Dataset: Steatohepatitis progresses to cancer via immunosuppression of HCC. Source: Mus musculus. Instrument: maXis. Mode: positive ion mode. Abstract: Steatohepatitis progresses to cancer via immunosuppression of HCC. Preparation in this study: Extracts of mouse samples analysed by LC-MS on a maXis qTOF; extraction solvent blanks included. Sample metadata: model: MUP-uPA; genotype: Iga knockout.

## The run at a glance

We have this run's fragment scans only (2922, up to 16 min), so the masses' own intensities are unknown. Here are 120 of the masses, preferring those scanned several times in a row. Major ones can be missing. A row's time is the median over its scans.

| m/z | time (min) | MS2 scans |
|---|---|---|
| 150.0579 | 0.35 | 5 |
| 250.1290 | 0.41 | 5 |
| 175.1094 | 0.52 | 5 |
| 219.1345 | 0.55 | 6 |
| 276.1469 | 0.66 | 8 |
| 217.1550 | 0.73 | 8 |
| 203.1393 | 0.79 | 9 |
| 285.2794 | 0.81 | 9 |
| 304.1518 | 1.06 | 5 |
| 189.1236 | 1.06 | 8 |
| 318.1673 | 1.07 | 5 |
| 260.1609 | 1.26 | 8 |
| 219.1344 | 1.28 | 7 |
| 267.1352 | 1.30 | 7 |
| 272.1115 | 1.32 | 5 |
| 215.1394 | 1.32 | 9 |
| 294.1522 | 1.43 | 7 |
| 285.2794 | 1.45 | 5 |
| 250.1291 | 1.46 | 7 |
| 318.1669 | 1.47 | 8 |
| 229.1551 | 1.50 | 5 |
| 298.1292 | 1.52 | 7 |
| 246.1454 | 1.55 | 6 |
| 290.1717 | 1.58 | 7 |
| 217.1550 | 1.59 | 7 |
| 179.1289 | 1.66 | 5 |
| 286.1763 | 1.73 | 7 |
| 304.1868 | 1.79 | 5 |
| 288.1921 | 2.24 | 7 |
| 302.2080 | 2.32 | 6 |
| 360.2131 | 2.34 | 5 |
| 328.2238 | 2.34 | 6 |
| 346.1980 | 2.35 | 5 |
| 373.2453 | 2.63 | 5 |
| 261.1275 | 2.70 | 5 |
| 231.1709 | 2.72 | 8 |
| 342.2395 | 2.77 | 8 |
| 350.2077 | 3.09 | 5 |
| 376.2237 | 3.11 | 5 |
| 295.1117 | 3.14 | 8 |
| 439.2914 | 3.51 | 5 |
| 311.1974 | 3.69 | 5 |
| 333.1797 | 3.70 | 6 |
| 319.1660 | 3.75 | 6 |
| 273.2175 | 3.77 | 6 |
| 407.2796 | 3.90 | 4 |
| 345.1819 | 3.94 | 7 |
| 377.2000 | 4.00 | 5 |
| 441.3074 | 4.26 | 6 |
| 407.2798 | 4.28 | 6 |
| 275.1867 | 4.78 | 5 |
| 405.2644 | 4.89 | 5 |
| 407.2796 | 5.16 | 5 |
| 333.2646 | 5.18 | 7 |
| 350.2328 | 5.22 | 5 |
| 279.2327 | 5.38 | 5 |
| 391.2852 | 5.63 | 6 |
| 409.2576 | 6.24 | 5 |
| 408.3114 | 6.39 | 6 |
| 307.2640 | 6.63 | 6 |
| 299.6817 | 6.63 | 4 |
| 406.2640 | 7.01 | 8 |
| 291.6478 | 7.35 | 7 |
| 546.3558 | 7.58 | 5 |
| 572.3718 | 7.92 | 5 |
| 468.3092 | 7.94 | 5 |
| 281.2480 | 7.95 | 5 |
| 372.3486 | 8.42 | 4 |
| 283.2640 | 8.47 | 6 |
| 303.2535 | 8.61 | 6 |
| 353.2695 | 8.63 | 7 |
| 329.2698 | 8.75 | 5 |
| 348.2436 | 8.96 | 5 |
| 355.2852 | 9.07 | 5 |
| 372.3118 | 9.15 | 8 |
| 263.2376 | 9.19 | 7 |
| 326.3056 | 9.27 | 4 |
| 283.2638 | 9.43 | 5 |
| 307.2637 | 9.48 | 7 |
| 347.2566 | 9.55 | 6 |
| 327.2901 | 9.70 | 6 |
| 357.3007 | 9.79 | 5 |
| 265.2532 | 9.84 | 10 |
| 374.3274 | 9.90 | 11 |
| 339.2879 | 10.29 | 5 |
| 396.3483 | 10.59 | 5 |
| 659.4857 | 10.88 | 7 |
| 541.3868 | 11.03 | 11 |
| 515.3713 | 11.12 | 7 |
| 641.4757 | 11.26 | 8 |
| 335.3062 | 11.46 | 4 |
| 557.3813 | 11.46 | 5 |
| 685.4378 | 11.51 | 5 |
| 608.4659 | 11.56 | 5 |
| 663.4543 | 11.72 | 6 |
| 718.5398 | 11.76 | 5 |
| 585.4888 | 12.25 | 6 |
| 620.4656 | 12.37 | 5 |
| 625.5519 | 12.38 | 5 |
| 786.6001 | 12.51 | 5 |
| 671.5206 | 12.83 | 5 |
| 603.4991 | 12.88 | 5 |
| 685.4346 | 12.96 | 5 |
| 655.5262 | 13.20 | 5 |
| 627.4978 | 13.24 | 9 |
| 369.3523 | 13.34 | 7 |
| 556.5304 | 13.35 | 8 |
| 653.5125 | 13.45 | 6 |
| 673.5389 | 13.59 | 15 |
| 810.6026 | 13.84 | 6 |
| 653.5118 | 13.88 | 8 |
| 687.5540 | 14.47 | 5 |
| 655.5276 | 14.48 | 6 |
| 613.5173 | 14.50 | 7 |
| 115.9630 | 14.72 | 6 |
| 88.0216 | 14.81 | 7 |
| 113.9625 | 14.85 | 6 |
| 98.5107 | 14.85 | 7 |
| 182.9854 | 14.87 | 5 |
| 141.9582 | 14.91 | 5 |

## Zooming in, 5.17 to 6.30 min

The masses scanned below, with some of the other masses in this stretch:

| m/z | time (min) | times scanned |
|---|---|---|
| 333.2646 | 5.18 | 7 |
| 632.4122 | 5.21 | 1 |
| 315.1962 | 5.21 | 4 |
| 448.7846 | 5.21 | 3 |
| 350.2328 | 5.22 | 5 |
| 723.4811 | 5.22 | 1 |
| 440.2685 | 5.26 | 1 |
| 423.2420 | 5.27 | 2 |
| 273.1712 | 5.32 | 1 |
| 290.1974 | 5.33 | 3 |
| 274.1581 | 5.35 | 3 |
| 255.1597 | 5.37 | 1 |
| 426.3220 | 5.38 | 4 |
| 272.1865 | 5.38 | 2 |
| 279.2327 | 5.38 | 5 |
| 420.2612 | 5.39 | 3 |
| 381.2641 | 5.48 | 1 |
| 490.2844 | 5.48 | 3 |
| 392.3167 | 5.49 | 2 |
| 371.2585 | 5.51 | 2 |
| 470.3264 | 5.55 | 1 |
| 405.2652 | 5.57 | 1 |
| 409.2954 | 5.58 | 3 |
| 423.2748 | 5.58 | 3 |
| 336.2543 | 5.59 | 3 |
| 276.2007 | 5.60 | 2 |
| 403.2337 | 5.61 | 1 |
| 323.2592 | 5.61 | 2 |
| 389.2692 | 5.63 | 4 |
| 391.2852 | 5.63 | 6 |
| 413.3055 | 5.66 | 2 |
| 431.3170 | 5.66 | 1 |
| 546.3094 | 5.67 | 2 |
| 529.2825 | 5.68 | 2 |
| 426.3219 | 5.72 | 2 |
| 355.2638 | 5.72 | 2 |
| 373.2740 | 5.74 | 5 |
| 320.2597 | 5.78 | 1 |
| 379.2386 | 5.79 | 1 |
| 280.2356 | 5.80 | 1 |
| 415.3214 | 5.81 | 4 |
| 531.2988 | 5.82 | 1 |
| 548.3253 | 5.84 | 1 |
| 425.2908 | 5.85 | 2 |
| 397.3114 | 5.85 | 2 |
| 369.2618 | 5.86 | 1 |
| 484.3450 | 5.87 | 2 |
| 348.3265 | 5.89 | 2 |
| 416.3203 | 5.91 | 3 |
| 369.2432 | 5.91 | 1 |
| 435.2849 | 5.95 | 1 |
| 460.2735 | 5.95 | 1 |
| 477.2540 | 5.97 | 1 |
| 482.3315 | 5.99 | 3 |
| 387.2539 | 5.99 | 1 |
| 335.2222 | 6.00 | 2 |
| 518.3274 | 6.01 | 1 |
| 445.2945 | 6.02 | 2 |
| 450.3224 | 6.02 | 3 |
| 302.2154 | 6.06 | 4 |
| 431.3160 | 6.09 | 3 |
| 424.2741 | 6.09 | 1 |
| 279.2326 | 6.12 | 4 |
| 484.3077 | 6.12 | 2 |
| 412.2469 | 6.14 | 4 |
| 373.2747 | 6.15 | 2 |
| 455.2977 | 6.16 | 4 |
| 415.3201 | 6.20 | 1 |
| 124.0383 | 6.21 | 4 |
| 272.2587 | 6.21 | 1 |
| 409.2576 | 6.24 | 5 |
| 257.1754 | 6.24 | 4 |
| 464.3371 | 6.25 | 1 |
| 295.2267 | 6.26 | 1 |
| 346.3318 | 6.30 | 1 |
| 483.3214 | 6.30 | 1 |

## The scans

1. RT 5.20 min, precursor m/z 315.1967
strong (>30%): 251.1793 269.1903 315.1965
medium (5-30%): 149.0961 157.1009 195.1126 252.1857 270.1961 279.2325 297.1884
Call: The ion is C20H27O3+. Class: Prenol lipids.
Peaks:
- 315.1965 = precursor
- 269.1903 = C19H25O+ loss of CH2O2
- 251.1793 = C19H23+ loss of CH2O2 + H2O
- 157.1009 = C12H13+ loss of C8H14O3
- 149.0961 = C10H13O+ loss of C10H14O2

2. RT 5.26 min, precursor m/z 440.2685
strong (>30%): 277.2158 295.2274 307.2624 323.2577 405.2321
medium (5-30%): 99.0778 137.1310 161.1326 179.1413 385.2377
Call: Small ions: 161.1326 C12H17+.

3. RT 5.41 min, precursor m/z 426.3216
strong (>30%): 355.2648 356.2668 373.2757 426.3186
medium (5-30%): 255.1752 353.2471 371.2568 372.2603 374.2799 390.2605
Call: The ion is C24H44NO5+. This scan alone may not settle the call.

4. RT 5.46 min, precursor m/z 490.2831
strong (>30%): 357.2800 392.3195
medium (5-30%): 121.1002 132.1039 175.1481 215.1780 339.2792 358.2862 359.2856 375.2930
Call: C24H44NO7S+; most likely C24H40O7S as [M+NH4]+. No structure assigned.

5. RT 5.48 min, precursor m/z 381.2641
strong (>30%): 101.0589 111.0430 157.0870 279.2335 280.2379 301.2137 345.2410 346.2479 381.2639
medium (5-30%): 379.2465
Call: The ion is C22H37O5+.

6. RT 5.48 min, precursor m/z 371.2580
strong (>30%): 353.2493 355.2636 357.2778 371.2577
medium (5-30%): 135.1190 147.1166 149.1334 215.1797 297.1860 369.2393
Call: The ion is C24H35O3+.

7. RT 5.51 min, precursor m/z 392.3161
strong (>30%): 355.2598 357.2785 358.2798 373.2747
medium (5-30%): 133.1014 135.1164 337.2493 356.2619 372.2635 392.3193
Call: The ion is C24H42NO3+.

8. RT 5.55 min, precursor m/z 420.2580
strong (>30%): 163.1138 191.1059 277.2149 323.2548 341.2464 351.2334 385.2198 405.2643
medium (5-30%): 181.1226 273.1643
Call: Losses from the precursor: H2O + NH3 to 385.2198.

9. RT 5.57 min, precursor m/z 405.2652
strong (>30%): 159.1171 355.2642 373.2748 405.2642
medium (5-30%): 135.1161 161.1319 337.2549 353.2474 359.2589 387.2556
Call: The ion is C24H37O5+.

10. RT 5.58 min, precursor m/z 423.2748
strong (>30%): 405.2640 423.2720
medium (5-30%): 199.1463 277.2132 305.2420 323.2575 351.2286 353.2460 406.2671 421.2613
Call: The ion is C24H39O6+.

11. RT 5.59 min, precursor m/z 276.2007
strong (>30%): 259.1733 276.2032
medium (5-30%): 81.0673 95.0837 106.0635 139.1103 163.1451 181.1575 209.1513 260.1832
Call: Losses from the precursor: NH3 to 259.1733.

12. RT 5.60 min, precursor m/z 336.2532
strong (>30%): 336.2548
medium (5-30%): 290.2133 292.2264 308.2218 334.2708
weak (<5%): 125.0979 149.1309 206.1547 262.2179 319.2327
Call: Losses from the precursor: C2H4 to 308.2218.

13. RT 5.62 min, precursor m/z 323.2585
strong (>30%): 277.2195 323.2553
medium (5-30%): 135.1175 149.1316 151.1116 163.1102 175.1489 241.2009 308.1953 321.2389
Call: Small ions: 151.1116 C10H15O+, 149.1316 C11H17+.

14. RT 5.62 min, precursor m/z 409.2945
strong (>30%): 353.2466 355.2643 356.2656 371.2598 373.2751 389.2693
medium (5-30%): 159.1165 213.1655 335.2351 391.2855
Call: The ion is C24H41O5+.

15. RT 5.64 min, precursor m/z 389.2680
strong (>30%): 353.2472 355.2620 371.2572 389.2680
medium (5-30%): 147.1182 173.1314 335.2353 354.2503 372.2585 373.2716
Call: The ion is C24H37O4+.

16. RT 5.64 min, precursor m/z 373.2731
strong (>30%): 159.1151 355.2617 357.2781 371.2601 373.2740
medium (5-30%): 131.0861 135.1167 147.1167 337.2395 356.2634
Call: The ion is C24H37O3+.

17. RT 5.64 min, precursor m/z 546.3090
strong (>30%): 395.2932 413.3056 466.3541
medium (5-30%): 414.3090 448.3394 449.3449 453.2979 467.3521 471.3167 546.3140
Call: Best ion formula, uncertain: C27H48NO8S+. Another ion of the same compound would help confirm this.

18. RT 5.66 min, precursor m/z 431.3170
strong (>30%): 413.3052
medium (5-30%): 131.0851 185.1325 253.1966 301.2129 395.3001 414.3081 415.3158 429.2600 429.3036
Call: The ion is C27H43O4+.
Peaks:
- 413.3052 = C27H41O3+ loss of H2O
- 185.1325 = C14H17+
- 131.0851 = C10H11+

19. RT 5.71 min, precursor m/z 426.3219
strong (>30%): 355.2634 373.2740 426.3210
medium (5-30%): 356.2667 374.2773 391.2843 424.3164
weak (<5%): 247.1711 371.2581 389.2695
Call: Level 2: cholic acid | C24H40O5 | [M+NH4]+ | CC(CCC(=O)O)C1CCC2C3C(O)CC4CC(O)CCC4(C)C3CC(O)C12C. (Lipids and lipid-like molecules > Steroids and steroid derivatives).
Peaks:
- 426.3210 = precursor
- 391.2843 = C24H39O4+ loss of H2O + NH3
- 373.2740 = C24H37O3+ loss of 2 H2O + NH3
- 355.2634 = C24H35O2+

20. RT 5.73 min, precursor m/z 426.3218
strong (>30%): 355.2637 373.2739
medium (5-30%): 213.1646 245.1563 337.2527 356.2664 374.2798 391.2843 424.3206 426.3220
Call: Putatively cholic acid (C24H40O5, [M+NH4]+): CC(CCC(=O)O)C1CCC2C3C(O)CC4CC(O)CCC4(C)C3CC(O)C12C.
Peaks:
- 426.3220 = precursor
- 391.2843 = C24H39O4+ loss of H2O + NH3
- 373.2739 = C24H37O3+ loss of 2 H2O + NH3
- 355.2637 = C24H35O2+
- 337.2527 = C24H33O+

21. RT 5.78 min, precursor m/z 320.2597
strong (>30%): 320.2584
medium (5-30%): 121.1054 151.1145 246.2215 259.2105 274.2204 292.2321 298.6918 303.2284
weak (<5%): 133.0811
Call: Best ion formula, uncertain: C20H34NO2+.

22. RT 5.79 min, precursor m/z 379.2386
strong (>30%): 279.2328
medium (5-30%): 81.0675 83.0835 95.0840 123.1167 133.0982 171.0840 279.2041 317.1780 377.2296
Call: Small ions: 123.1167 C9H15+.

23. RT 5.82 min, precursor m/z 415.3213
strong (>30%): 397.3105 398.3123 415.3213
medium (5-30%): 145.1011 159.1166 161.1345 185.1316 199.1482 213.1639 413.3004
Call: The ion is C27H43O3+. Class: Steroids and steroid derivatives. May be an in-source fragment.
Peaks:
- 415.3213 = precursor
- 397.3105 = C27H41O2+ loss of H2O
- 213.1639 = C16H21+
- 199.1482 = C15H19+
- 185.1316 = C14H17+
- 159.1166 = C12H15+
- 145.1011 = C11H13+

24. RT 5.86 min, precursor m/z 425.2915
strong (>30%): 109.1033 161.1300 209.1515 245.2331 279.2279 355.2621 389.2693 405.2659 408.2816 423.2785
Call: Best ion formula, uncertain: C24H41O6+. This scan alone may not settle the call. Some main peaks are unassigned, so the spectrum may be mixed.

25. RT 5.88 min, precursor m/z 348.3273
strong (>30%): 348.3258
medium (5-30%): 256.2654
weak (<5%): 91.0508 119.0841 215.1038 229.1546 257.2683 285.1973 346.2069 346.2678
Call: Best ion formula, uncertain: C23H42NO+. This scan alone may not settle the call.

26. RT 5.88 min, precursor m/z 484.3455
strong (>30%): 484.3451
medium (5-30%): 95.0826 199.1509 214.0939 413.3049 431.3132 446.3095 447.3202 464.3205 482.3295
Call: Best ion formula, uncertain: C27H50NO4S+.

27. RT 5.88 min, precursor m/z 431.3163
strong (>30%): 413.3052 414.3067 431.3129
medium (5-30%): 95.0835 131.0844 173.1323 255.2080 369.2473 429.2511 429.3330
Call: The ion is C27H43O4+.

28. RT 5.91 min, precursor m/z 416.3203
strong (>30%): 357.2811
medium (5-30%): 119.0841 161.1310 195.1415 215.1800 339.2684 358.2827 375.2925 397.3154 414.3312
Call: Tentative formulas, best first: C23H46NO3S+, score 0.37.

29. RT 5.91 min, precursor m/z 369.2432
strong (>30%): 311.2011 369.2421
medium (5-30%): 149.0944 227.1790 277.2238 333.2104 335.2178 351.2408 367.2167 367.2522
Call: Best ion formula, uncertain: C24H33O3+.

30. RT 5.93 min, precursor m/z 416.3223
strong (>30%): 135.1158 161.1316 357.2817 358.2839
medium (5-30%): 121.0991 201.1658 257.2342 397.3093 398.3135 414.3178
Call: Small ions: 161.1316 C12H17+.

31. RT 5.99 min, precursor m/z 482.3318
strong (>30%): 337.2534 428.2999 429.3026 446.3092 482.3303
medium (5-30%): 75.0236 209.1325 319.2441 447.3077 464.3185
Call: The ion is C27H48NO4S+. Class: Steroids and steroid derivatives.
Peaks:
- 482.3303 = precursor
- 464.3185 = C27H46NO3S+ loss of H2O
- 446.3092 = C27H44NO2S+ loss of 2 H2O
- 337.2534 = C24H33O+
- 319.2441 = C21H35S+ loss of C6H13NO4
- 209.1325 = C16H17+

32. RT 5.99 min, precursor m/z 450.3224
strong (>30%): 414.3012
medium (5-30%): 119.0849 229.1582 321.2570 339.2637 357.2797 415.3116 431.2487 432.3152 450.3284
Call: [M+H]+ of C26H43NO5: Glycoursodeoxycholic acid, CC(CCC(=O)NCC(=O)O)C1CCC2C3C(O)CC4CC(O)CCC4(C)C3CCC12C, or an isomer much like it.
Peaks:
- 414.3012 = C26H40NO3+ loss of 2 H2O
- 357.2797 = C24H37O2+ loss of C2H7NO3
- 321.2570 = C24H33+
- 229.1582 = C16H21O+
- 119.0849 = C9H11+

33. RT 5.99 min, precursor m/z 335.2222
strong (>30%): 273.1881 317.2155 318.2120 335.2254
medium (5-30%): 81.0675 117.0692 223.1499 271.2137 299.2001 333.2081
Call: Losses from the precursor: 2 H2O to 299.2001. Small ions: 117.0692 C9H9+.

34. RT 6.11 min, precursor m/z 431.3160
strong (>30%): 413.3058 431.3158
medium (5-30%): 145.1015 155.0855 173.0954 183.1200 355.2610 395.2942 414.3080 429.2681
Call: The ion is C27H43O4+.
Peaks:
- 431.3158 = precursor
- 413.3058 = C27H41O3+ loss of H2O
- 395.2942 = C27H39O2+ loss of 2 H2O
- 355.2610 = C24H35O2+ loss of C3H8O2
- 173.0954 = C12H13O+
- 155.0855 = C12H11+
- 145.1015 = C11H13+

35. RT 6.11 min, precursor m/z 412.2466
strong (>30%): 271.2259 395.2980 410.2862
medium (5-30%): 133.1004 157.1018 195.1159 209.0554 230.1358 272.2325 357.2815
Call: LPE 13:0, C18H38NO7P, [M+H]+; lysophosphatidylethanolamine by its class-specific fragments.
Peaks:
- 271.2259 = C16H31O3+ loss of C2H8NO4P
- 195.1159 = C15H15+
- 157.1018 = C12H13+
- 133.1004 = C10H13+

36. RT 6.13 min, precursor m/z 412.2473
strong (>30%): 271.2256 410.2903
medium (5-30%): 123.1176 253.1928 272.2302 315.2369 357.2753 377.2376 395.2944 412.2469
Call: lysophosphatidylethanolamine; LPE 13:0; C18H38NO7P; [M+H]+. Branching and the place of the chain on the backbone are not determined.
Peaks:
- 412.2469 = precursor
- 271.2256 = C16H31O3+ loss of C2H8NO4P
- 253.1928 = C12H30O3P+ loss of C6H9NO4
- 123.1176 = C9H15+

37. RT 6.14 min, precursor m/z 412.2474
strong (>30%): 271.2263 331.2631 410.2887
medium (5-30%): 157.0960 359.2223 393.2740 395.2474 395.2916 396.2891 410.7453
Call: LPE 13:0, C18H38NO7P, [M+H]+; lysophosphatidylethanolamine by its class-specific fragments.
Peaks:
- 271.2263 = C16H31O3+ loss of C2H8NO4P

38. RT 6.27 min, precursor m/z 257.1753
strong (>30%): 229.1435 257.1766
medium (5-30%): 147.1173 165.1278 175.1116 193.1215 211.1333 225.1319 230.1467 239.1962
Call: C14H25O4+; most likely C14H24O4 as [M+H]+. No structure assigned.
Peaks:
- 257.1766 = precursor
- 229.1435 = C12H21O4+ loss of C2H4
- 211.1333 = C12H19O3+ loss of C2H6O
- 193.1215 = C12H17O2+
- 175.1116 = C12H15O+
- 165.1278 = C11H17O+ loss of C3H8O3
- 147.1173 = C11H15+
Candidates for C14H24O4 [M+H]+, with the chance of each:
- CCOC(=O)CCCCCCCC1CCC(=O)O1 (in silico): 0.19
- something else: 0.81

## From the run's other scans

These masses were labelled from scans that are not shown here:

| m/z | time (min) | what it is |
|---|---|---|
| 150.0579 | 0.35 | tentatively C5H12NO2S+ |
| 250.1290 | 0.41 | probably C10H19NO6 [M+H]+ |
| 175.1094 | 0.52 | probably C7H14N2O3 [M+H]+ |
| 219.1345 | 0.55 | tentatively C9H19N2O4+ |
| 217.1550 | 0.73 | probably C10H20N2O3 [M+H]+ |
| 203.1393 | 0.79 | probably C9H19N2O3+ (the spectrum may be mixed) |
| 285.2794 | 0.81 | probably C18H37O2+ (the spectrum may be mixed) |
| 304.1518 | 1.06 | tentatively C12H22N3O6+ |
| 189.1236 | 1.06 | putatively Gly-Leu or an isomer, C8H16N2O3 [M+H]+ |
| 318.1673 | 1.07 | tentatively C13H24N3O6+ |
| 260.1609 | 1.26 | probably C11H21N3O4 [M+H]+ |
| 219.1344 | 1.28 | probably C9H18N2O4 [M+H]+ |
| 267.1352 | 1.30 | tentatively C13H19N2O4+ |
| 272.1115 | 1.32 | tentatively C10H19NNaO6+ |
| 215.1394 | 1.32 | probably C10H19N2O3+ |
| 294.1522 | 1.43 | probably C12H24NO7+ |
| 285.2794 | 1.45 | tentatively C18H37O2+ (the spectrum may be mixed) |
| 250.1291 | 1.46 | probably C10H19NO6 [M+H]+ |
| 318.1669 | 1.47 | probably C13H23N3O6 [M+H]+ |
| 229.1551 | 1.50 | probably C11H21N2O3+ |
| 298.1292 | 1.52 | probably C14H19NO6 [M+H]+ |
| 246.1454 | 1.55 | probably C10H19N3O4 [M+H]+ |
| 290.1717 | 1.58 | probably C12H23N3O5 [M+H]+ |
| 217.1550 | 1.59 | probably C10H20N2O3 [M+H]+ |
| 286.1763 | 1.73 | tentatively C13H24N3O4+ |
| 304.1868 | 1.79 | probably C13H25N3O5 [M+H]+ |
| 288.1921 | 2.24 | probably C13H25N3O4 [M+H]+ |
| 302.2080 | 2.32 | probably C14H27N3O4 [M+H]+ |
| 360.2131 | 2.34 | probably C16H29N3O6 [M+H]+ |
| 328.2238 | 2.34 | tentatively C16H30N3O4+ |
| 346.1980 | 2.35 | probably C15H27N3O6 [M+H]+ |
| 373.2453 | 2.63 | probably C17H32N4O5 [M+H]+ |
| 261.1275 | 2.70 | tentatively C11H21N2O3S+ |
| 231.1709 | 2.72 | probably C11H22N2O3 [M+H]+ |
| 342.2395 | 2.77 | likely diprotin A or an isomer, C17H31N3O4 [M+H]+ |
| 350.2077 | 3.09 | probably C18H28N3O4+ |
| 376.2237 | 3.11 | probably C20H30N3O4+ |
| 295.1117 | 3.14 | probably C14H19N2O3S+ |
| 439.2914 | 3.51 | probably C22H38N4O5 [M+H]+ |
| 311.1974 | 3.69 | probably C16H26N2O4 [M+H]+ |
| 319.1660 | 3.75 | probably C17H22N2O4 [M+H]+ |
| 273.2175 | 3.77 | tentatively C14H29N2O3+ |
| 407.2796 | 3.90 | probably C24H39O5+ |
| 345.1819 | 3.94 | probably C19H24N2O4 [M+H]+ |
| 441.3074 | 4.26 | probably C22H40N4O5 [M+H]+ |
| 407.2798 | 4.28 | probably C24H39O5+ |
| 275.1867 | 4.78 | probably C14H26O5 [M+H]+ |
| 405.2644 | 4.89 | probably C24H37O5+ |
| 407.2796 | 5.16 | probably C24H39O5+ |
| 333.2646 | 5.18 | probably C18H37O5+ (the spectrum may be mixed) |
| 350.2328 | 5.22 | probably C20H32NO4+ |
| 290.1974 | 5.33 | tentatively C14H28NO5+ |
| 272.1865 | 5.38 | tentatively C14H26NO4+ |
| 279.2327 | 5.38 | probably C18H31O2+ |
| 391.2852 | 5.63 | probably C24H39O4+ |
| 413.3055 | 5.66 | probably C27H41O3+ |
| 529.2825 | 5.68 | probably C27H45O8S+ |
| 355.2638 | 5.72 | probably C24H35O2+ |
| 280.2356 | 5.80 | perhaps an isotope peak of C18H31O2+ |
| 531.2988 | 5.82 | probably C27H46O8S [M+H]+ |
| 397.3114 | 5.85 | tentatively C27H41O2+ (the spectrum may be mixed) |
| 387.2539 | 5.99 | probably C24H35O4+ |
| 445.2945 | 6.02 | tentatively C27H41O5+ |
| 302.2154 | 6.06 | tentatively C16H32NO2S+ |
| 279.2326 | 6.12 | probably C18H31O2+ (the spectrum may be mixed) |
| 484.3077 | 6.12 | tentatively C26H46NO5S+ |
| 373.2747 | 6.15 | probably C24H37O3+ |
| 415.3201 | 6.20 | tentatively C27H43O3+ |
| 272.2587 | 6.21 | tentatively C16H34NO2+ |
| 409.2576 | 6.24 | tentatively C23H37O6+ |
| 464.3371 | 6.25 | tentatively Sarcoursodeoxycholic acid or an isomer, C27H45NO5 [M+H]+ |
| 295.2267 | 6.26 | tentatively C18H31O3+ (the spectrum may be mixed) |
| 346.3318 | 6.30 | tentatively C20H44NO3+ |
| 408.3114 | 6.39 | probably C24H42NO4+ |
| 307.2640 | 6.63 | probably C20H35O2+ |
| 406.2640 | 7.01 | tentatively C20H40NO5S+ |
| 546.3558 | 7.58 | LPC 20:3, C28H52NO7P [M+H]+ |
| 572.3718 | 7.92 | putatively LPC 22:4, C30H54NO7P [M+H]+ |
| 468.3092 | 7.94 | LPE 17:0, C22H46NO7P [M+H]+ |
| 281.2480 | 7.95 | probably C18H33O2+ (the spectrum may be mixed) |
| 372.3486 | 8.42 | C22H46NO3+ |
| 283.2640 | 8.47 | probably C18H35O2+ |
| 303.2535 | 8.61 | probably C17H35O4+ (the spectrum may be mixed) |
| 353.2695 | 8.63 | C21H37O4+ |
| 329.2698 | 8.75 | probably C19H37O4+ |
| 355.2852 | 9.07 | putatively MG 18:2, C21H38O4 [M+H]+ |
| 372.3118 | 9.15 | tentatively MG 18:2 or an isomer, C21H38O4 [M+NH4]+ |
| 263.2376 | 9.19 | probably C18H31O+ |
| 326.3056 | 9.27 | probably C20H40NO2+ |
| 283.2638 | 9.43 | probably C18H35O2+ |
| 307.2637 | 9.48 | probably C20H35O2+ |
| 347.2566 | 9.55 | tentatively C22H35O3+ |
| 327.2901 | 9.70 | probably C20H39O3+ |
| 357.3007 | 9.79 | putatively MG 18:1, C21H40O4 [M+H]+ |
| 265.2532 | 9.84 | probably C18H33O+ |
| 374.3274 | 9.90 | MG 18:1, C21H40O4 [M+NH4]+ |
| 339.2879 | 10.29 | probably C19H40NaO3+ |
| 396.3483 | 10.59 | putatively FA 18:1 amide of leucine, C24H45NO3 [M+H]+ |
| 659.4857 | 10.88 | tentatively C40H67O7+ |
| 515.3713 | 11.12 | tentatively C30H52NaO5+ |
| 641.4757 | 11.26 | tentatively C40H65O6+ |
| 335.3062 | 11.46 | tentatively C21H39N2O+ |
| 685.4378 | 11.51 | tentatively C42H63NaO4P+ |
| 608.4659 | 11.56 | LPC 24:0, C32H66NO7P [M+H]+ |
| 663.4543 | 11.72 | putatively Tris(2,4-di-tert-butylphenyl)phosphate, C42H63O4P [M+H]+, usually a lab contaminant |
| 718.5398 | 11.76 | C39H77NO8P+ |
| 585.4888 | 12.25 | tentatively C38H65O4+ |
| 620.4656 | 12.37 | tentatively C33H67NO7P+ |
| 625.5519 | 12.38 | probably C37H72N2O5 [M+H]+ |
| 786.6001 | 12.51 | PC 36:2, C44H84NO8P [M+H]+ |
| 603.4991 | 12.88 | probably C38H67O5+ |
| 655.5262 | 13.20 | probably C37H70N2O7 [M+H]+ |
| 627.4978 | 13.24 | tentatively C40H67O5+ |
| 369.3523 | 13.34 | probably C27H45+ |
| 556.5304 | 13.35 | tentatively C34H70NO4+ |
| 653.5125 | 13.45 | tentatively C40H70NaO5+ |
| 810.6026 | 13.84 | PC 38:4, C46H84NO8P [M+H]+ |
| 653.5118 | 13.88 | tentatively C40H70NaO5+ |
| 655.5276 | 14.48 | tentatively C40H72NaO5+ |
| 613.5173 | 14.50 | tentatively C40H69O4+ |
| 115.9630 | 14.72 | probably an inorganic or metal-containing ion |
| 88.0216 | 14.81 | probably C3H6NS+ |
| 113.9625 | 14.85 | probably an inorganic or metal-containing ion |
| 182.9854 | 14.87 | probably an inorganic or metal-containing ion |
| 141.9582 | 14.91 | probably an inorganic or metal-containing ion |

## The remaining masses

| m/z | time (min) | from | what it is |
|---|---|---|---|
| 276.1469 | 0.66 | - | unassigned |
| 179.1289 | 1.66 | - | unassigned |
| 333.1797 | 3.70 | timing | probably [M+Na]+ of the molecule that gives 311.1974 (C16H26N2O4) |
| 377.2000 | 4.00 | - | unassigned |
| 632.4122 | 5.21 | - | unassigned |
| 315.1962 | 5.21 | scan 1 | C20H27O3+ |
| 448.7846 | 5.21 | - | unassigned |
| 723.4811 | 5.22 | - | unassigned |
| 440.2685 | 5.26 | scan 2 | unassigned |
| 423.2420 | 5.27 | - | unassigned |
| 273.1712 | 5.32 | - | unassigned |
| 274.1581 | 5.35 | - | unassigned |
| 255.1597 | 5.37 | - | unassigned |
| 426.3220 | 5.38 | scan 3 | probably C24H44NO5+ |
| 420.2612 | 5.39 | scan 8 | unassigned |
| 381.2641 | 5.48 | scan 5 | probably C22H37O5+ |
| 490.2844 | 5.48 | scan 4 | probably C24H40O7S [M+NH4]+ |
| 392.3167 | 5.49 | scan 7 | probably C24H42NO3+ |
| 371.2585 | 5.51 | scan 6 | probably C24H35O3+ |
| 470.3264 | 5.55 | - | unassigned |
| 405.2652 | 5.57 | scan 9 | probably C24H37O5+ |
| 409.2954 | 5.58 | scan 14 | probably C24H41O5+ |
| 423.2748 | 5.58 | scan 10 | probably C24H39O6+ |
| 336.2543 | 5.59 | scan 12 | unassigned |
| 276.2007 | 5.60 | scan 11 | unassigned |
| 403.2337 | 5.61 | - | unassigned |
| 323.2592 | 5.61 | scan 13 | unassigned |
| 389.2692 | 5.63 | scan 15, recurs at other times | probably C24H37O4+ (perhaps background, or a peak's tail) |
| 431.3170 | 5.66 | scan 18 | C27H43O4+ |
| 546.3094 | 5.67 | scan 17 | tentatively C27H48NO8S+ |
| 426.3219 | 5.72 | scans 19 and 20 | putatively cholic acid, C24H40O5 [M+NH4]+ |
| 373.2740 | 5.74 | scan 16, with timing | probably [M+H-2H2O]+ of the molecule that gives 426.3219 (putatively cholic acid) |
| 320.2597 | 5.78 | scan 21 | tentatively C20H34NO2+ |
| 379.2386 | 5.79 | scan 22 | unassigned |
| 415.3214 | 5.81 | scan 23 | C27H43O3+ |
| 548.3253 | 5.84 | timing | probably [M+NH4]+ of the molecule that gives 531.2988 (C27H46O8S) |
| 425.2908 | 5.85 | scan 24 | tentatively C24H41O6+ (the spectrum may be mixed) |
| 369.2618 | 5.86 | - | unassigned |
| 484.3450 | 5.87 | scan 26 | tentatively C27H50NO4S+ |
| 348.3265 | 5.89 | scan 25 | tentatively C23H42NO+ |
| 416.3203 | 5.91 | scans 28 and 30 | unassigned |
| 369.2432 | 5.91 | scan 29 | tentatively C24H33O3+ |
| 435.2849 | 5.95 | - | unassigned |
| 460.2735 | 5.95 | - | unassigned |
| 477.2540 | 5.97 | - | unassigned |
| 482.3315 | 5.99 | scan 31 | C27H48NO4S+ |
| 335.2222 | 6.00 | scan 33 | unassigned |
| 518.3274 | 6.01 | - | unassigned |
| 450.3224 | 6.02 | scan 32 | Glycoursodeoxycholic acid or an isomer, C26H43NO5 [M+H]+ |
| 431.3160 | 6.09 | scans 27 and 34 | probably C27H43O4+ |
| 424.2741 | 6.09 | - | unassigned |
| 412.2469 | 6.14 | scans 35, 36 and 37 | LPE 13:0, C18H38NO7P [M+H]+ |
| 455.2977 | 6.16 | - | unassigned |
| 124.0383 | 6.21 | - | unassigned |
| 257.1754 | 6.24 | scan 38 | probably C14H24O4 [M+H]+ |
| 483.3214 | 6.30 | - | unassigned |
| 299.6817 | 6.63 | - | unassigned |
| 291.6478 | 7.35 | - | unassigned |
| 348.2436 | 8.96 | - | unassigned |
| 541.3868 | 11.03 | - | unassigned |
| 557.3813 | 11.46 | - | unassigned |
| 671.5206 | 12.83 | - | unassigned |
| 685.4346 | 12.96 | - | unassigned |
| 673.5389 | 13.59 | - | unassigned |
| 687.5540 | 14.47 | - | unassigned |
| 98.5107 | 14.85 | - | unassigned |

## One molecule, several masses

- At 3.69 min, 2 masses probably come from one molecule, C16H26N2O4: 311.1974 [M+H]+ and 333.1797 [M+Na]+.
- At 5.72 min, 2 masses probably come from one molecule, putatively cholic acid (C24H40O5): 426.3219 [M+NH4]+ and 373.2740 [M+H-2H2O]+.
- At 5.82 min, 2 masses probably come from one molecule, C27H46O8S: 531.2988 [M+H]+ and 548.3253 [M+NH4]+.